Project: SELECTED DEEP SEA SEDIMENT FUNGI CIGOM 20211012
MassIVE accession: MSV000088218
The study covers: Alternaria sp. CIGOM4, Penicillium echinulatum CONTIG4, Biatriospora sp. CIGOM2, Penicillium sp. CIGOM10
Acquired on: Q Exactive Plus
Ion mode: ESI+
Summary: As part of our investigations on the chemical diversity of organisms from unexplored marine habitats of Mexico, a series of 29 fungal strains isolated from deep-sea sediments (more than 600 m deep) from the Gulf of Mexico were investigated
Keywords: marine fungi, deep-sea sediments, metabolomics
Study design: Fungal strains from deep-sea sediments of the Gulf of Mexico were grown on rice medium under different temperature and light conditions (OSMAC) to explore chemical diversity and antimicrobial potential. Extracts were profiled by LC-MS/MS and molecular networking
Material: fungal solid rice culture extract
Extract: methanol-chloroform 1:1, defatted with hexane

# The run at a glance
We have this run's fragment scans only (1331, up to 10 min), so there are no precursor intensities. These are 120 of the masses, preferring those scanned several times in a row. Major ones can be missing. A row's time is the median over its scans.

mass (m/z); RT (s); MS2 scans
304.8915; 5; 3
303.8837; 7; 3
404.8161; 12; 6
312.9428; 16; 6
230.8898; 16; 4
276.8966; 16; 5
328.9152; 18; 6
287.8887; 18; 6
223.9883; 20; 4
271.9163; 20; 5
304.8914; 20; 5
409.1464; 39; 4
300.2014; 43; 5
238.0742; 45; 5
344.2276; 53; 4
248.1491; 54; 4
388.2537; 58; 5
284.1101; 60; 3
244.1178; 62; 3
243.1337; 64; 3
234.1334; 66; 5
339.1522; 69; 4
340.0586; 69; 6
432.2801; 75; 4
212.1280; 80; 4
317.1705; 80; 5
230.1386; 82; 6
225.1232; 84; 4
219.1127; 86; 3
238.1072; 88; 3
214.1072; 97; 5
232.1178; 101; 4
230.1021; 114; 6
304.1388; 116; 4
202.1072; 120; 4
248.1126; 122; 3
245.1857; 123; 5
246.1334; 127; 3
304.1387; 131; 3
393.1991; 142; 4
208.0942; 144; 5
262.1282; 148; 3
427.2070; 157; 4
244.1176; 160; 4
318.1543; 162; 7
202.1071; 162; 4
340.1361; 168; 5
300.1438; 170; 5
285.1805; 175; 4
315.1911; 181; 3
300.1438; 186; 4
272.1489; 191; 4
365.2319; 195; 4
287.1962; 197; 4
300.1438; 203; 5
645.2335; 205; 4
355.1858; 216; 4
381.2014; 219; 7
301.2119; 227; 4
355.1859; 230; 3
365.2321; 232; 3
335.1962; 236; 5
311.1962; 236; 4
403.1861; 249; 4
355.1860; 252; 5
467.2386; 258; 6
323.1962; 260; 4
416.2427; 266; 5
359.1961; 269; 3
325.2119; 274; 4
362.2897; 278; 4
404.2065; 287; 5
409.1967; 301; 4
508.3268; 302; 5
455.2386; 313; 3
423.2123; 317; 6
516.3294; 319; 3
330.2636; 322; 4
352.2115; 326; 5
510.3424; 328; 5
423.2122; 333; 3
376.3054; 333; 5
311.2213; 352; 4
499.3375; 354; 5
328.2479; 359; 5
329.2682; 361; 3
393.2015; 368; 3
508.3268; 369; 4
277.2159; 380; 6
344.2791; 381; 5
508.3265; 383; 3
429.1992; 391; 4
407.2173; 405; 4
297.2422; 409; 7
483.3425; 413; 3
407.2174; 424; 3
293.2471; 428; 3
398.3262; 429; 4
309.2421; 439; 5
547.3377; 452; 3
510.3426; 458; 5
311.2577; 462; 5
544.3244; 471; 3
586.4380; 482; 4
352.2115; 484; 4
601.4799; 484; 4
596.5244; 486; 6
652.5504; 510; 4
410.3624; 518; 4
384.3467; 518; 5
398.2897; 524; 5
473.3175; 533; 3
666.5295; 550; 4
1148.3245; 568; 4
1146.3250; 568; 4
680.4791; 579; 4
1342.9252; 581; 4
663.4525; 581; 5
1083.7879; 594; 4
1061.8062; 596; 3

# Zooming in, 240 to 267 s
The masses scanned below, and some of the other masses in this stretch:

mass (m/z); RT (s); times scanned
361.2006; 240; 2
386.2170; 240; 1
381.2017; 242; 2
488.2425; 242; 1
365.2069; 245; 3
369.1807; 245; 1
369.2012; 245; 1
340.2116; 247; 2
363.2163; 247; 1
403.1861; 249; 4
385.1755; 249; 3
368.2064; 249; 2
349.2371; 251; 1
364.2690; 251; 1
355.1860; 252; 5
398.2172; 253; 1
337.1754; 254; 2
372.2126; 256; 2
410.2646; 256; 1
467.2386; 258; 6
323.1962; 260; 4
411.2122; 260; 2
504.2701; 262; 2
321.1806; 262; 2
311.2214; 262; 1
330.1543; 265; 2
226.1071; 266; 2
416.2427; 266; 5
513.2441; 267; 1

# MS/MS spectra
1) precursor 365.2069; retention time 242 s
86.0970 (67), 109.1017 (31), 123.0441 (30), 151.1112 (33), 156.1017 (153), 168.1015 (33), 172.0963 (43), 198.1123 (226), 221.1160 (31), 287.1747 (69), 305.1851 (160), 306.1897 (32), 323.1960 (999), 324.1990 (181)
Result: Tentative composition C19H29N2O5+.

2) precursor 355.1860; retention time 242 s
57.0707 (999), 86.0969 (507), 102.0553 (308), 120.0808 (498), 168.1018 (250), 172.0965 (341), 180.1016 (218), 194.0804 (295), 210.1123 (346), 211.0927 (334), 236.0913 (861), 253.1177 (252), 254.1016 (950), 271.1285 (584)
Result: Tentative composition C17H27N2O6+.
Assigned peaks:
57.0707 C4H9+
86.0969 C5H12N+
102.0553 C4H8NO2+
120.0808 C8H10N+
168.1018 C9H14NO2+
172.0965 C8H14NO3+
180.1016 C10H14NO2+
210.1123 C11H16NO3+
211.0927 C6H15N2O6+
236.0913 C12H14NO4+
271.1285 C12H19N2O5+ (C5H8O lost)

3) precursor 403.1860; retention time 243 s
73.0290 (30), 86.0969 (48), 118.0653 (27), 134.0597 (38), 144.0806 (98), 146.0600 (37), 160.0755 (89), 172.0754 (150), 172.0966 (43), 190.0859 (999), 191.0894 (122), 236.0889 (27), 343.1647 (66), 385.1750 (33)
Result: C21H27N2O6+; most likely C21H26N2O6 as [M+H]+. No structure assigned.
Assigned peaks:
86.0969 C5H12N+
144.0806 C10H10N+
160.0755 C10H10NO+
172.0754 C11H10NO+
172.0966 C8H14NO3+
190.0859 C11H12NO2+

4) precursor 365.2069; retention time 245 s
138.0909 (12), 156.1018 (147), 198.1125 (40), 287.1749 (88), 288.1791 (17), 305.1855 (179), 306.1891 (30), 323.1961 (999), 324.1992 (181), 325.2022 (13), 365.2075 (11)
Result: Tentative composition C19H29N2O5+.

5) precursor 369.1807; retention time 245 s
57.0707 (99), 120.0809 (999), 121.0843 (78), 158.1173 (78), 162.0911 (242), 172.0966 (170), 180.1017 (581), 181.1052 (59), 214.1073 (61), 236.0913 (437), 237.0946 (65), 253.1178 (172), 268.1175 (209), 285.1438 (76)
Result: C21H25N2O4+; most likely C21H24N2O4 as [M+H]+. No structure assigned. Likely class: Carboxylic acids and derivatives.
Structure candidates for C21H24N2O4 [M+H]+, most likely first:
COC(=O)C(Cc1ccccc1)NC(=O)C(Cc1ccccc1)NC(C)=O (0.31)
CC(=O)NC(Cc1ccccc1)C(=O)NC(Cc1ccc(C)cc1)C(=O)O (0.04)
CC(=O)NC(Cc1ccccc1)C(=O)NC(CCc1ccccc1)C(=O)O (0.04)
other (0.61)
Assigned peaks:
57.0707 C4H9+
120.0809 C8H10N+
158.1173 C8H16NO2+
162.0911 C10H12NO+
172.0966 C8H14NO3+
180.1017 C10H14NO2+
214.1073 C10H16NO4+
236.0913 C12H14NO4+
253.1178 C12H17N2O4+

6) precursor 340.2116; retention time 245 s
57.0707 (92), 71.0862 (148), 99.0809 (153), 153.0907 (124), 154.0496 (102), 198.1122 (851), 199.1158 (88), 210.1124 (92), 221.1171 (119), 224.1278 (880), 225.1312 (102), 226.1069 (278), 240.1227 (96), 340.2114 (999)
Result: C18H30NO5+; most likely C18H29NO5 as [M+H]+. No structure assigned.
Assigned peaks:
57.0707 C4H9+
71.0862 C5H11+
99.0809 C6H11O+
153.0907 C9H13O2+
154.0496 C7H8NO3+
198.1122 C10H16NO3+
210.1124 C11H16NO3+
221.1171 C13H17O3+
224.1278 C12H18NO3+
226.1069 C11H16NO4+
240.1227 C12H18NO4+
340.2114 C18H30NO5+ precursor

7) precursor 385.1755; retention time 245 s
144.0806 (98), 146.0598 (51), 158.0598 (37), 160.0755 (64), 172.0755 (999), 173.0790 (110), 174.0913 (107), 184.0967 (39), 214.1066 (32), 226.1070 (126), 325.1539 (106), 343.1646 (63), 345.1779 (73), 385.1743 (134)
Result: Appears at about the same time as scan 3, and together they fit one molecule, C21H26N2O6, as [M+H]+ there and [M+H-H2O]+ here. The ion is then C21H25N2O5+.
Assigned peaks:
144.0806 C10H10N+
146.0598 C9H8NO+
160.0755 C10H10NO+
172.0755 C11H10NO+
174.0913 C11H12NO+
226.1070 C11H16NO4+
385.1743 C21H25N2O5+ precursor

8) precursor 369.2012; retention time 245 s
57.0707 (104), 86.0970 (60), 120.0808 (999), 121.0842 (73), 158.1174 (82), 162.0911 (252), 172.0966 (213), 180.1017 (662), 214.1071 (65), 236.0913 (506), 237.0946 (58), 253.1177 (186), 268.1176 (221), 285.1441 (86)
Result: Fragments with one fitting formula: 158.1174 C8H16NO2+, 120.0808 C8H10N+, 86.0970 C5H12N+. Possible markers: 120.0808 (phenylalanine immonium). No confident formula. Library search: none.

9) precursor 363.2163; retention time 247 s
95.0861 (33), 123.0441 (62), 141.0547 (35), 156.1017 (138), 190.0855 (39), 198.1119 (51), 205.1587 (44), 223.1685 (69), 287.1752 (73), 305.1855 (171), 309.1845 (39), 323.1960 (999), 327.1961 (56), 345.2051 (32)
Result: Tentative composition C21H31O5+. Much of the strong signal is not assigned to this ion.

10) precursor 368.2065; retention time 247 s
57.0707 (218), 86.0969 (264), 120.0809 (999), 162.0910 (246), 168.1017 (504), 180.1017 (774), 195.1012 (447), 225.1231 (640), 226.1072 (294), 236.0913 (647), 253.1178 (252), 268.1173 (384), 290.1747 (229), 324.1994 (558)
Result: Tentative composition C19H30NO6+.
Assigned peaks:
57.0707 C4H9+
86.0969 C5H12N+
120.0809 C8H10N+
162.0910 C10H12NO+
168.1017 C9H14NO2+
180.1017 C10H14NO2+
195.1012 C11H15O3+
226.1072 C11H16NO4+
236.0913 C12H14NO4+
290.1747 C17H24NO3+ (C2H6O3 lost)

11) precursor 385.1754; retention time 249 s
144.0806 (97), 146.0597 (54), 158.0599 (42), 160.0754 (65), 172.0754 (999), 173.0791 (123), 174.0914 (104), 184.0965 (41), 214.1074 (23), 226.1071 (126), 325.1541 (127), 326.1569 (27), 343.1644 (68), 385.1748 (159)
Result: Elutes with scan 3, and the two masses fit one molecule, C21H26N2O6, as [M+H]+ there and [M+H-H2O]+ here. That would make the ion C21H25N2O5+.
Assigned peaks:
144.0806 C10H10N+
146.0597 C9H8NO+
158.0599 C10H8NO+
160.0754 C10H10NO+
172.0754 C11H10NO+
174.0914 C11H12NO+
184.0965 C9H14NO3+
226.1071 C11H16NO4+
385.1748 C21H25N2O5+ precursor

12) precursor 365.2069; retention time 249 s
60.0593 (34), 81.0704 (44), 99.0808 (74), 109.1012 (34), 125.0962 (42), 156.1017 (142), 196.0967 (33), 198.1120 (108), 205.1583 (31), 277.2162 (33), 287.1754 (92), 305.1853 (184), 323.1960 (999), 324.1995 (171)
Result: Tentative composition C19H29N2O5+.

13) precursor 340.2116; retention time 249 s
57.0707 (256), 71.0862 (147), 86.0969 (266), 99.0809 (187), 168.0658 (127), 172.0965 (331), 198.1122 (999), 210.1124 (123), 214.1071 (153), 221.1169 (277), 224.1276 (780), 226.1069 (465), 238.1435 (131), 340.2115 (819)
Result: C18H30NO5+; most likely C18H29NO5 as [M+H]+. No structure assigned.
Assigned peaks:
57.0707 C4H9+
71.0862 C5H11+
86.0969 C5H12N+
99.0809 C6H11O+
168.0658 C8H10NO3+
172.0965 C8H14NO3+
198.1122 C10H16NO3+
210.1124 C11H16NO3+
214.1071 C10H16NO4+
221.1169 C13H17O3+
224.1276 C12H18NO3+
226.1069 C11H16NO4+
238.1435 C13H20NO3+
340.2115 C18H30NO5+ precursor

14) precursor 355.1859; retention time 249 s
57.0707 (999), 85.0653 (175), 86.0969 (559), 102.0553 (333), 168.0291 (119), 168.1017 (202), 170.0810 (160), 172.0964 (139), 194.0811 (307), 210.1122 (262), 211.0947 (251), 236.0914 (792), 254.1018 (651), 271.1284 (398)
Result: Tentative composition C17H27N2O6+.
Assigned peaks:
57.0707 C4H9+
85.0653 C5H9O+
86.0969 C5H12N+
102.0553 C4H8NO2+
168.0291 C7H6NO4+
168.1017 C9H14NO2+
170.0810 C8H12NO3+
172.0964 C8H14NO3+
194.0811 C10H12NO3+
210.1122 C11H16NO3+
236.0914 C12H14NO4+
254.1018 C12H16NO5+
271.1284 C12H19N2O5+ (C5H8O lost)

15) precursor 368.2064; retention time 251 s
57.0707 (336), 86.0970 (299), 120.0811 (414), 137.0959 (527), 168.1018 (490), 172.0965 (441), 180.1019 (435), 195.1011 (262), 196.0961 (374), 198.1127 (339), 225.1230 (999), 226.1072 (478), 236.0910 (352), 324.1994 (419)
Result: Tentative composition C19H30NO6+.
Assigned peaks:
57.0707 C4H9+
86.0970 C5H12N+
120.0811 C8H10N+
137.0959 C9H13O+
168.1018 C9H14NO2+
172.0965 C8H14NO3+
180.1019 C10H14NO2+
195.1011 C11H15O3+
198.1127 C10H16NO3+
226.1072 C11H16NO4+

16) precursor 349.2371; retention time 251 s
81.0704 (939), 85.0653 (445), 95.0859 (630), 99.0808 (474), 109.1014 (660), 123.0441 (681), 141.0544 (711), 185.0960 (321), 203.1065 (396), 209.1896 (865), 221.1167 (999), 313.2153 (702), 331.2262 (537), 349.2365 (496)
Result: Fragments with one fitting formula: 123.0441 C7H7O2+, 109.1014 C8H13+, 99.0808 C6H11O+, 95.0859 C7H11+, 85.0653 C5H9O+, 81.0704 C6H9+. No confident formula. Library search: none.

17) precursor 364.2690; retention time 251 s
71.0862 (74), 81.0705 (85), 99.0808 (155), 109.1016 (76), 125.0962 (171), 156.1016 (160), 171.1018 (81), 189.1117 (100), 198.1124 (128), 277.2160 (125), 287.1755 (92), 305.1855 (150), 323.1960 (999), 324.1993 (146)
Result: Tentative composition C18H38NO6+. Much of the strong signal is not assigned to this ion.

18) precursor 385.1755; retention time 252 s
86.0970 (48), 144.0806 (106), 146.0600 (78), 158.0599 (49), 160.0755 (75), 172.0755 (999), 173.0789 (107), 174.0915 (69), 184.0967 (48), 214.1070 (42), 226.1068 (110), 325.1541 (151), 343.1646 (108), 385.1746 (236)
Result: Elutes with scan 3, and together they fit one molecule, C21H26N2O6, as [M+H]+ there and [M+H-H2O]+ here. That would make the ion C21H25N2O5+.
Assigned peaks:
86.0970 C5H12N+
144.0806 C10H10N+
146.0600 C9H8NO+
158.0599 C10H8NO+
160.0755 C10H10NO+
172.0755 C11H10NO+
174.0915 C11H12NO+
184.0967 C9H14NO3+
214.1070 C10H16NO4+
385.1746 C21H25N2O5+ precursor

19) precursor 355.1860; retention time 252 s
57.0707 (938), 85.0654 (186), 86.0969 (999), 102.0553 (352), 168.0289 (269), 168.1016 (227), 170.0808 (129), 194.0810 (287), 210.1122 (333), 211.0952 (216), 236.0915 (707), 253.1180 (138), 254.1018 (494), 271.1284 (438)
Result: Tentative composition C17H27N2O6+.
Assigned peaks:
57.0707 C4H9+
85.0654 C5H9O+
86.0969 C5H12N+
102.0553 C4H8NO2+
168.0289 C7H6NO4+
168.1016 C9H14NO2+
170.0808 C8H12NO3+
194.0810 C10H12NO3+
210.1122 C11H16NO3+
236.0915 C12H14NO4+
253.1180 C12H17N2O4+

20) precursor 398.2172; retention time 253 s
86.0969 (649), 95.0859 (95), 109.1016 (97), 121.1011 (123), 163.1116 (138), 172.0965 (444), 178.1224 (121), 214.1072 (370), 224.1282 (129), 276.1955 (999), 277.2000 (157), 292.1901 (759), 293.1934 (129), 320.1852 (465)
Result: Tentative composition C20H32NO7+.
Assigned peaks:
86.0969 C5H12N+
95.0859 C7H11+
109.1016 C8H13+
121.1011 C9H13+
163.1116 C11H15O+
172.0965 C8H14NO3+
178.1224 C11H16NO+
214.1072 C10H16NO4+
224.1282 C12H18NO3+
276.1955 C17H26NO2+

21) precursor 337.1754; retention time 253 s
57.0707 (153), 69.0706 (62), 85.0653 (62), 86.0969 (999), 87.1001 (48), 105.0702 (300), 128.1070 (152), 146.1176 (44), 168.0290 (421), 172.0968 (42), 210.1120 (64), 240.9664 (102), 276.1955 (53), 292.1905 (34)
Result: Fragments with one fitting formula: 128.1070 C7H14NO+, 105.0702 C8H9+, 86.0969 C5H12N+, 85.0653 C5H9O+. Possible markers: 86.0969 (leucine or isoleucine immonium). No confident formula. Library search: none.

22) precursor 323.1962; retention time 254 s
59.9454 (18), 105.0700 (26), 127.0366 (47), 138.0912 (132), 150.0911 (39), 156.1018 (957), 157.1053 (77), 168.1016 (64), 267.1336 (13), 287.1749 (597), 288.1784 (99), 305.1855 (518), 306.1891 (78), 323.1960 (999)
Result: Tentative composition C17H27N2O4+.

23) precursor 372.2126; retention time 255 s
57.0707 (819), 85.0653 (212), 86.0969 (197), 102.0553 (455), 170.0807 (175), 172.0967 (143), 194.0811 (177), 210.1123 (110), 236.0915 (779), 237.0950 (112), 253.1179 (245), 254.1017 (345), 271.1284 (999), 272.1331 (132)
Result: Fragments with one fitting formula: 172.0967 C8H14NO3+, 102.0553 C4H8NO2+, 86.0969 C5H12N+, 85.0653 C5H9O+. Possible markers: 86.0969 (leucine or isoleucine immonium). No confident formula. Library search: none.

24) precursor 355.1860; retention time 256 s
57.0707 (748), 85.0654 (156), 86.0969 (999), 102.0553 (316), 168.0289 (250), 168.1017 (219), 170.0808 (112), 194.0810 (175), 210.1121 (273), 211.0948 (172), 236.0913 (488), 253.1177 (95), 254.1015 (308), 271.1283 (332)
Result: Tentative composition C17H27N2O6+.
Assigned peaks:
57.0707 C4H9+
85.0654 C5H9O+
86.0969 C5H12N+
102.0553 C4H8NO2+
168.0289 C7H6NO4+
168.1017 C9H14NO2+
170.0808 C8H12NO3+
194.0810 C10H12NO3+
210.1121 C11H16NO3+
236.0913 C12H14NO4+

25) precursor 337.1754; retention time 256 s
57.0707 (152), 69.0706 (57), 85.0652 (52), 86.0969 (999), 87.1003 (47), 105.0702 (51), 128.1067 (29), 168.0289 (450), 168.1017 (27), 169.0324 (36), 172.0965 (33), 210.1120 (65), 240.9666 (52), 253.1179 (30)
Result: Fragments with one fitting formula: 105.0702 C8H9+, 86.0969 C5H12N+, 85.0652 C5H9O+. Possible markers: 86.0969 (leucine or isoleucine immonium). No confident formula. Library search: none.

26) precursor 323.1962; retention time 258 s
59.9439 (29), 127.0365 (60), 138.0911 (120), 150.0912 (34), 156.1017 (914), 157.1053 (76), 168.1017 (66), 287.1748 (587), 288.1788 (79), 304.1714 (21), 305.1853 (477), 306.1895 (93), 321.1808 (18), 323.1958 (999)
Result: Tentative composition C17H27N2O4+.

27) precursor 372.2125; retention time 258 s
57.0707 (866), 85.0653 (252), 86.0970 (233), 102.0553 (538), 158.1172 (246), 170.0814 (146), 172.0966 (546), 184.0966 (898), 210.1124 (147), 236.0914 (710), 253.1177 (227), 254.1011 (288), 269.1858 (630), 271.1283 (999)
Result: Fragments with one fitting formula: 170.0814 C8H12NO3+, 102.0553 C4H8NO2+, 86.0970 C5H12N+, 85.0653 C5H9O+. Possible markers: 86.0970 (leucine or isoleucine immonium). No confident formula. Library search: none.

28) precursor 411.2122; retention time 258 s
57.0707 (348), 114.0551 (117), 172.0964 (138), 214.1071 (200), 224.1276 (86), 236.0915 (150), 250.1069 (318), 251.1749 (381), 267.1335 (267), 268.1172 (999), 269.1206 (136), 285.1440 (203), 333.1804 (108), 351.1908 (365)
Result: Fragments with one fitting formula: 114.0551 C5H8NO2+. No confident formula. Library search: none.

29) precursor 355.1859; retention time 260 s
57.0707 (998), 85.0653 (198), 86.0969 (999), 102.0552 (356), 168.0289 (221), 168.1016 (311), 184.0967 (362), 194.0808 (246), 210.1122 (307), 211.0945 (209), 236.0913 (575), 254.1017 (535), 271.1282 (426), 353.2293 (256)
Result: Fragments with one fitting formula: 102.0552 C4H8NO2+, 86.0969 C5H12N+, 85.0653 C5H9O+. Possible markers: 86.0969 (leucine or isoleucine immonium). No confident formula. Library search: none.

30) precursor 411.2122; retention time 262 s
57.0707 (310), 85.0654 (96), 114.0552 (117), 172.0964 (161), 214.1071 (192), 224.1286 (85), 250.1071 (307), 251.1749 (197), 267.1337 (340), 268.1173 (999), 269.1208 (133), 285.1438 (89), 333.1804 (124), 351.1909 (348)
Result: Fragments with one fitting formula: 114.0552 C5H8NO2+, 85.0654 C5H9O+. No confident formula. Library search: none.

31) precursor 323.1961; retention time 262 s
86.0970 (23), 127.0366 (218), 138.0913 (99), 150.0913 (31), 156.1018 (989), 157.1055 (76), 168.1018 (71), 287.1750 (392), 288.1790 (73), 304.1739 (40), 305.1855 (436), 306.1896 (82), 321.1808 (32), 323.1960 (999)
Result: Tentative composition C17H27N2O4+.

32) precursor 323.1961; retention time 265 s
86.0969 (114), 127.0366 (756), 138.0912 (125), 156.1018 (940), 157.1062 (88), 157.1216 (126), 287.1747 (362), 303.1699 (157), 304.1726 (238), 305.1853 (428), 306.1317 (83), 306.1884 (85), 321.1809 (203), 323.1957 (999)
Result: Tentative composition C17H27N2O4+.

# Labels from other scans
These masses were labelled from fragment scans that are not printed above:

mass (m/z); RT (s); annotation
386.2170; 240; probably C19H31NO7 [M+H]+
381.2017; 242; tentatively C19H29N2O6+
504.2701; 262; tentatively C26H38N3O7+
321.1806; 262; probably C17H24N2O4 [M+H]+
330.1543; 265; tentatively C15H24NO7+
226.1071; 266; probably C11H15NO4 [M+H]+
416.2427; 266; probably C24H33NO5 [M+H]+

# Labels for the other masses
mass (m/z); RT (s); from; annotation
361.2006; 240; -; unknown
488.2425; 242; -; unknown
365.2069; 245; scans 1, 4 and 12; tentatively C19H29N2O5+
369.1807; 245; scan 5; probably C21H24N2O4 [M+H]+
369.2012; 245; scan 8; unknown
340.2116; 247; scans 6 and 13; probably C18H29NO5 [M+H]+
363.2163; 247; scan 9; tentatively C21H31O5+ (the spectrum may be mixed)
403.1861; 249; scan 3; probably C21H26N2O6 [M+H]+
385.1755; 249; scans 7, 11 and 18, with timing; probably [M+H-H2O]+ of the molecule that gives 403.1861 (C21H26N2O6)
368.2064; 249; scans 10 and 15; tentatively C19H30NO6+
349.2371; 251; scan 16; unknown
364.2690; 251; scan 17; tentatively C18H38NO6+ (the spectrum may be mixed)
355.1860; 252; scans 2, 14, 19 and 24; tentatively C17H27N2O6+
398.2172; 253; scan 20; tentatively C20H32NO7+
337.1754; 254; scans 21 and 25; unknown
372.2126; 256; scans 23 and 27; unknown
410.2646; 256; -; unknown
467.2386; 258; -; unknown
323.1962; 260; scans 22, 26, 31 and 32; tentatively C17H27N2O4+
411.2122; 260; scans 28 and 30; unknown
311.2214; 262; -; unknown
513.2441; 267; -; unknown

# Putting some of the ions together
- At 249 s, 2 masses probably come from one molecule, C21H26N2O6: 403.1861 [M+H]+ and 385.1755 [M+H-H2O]+.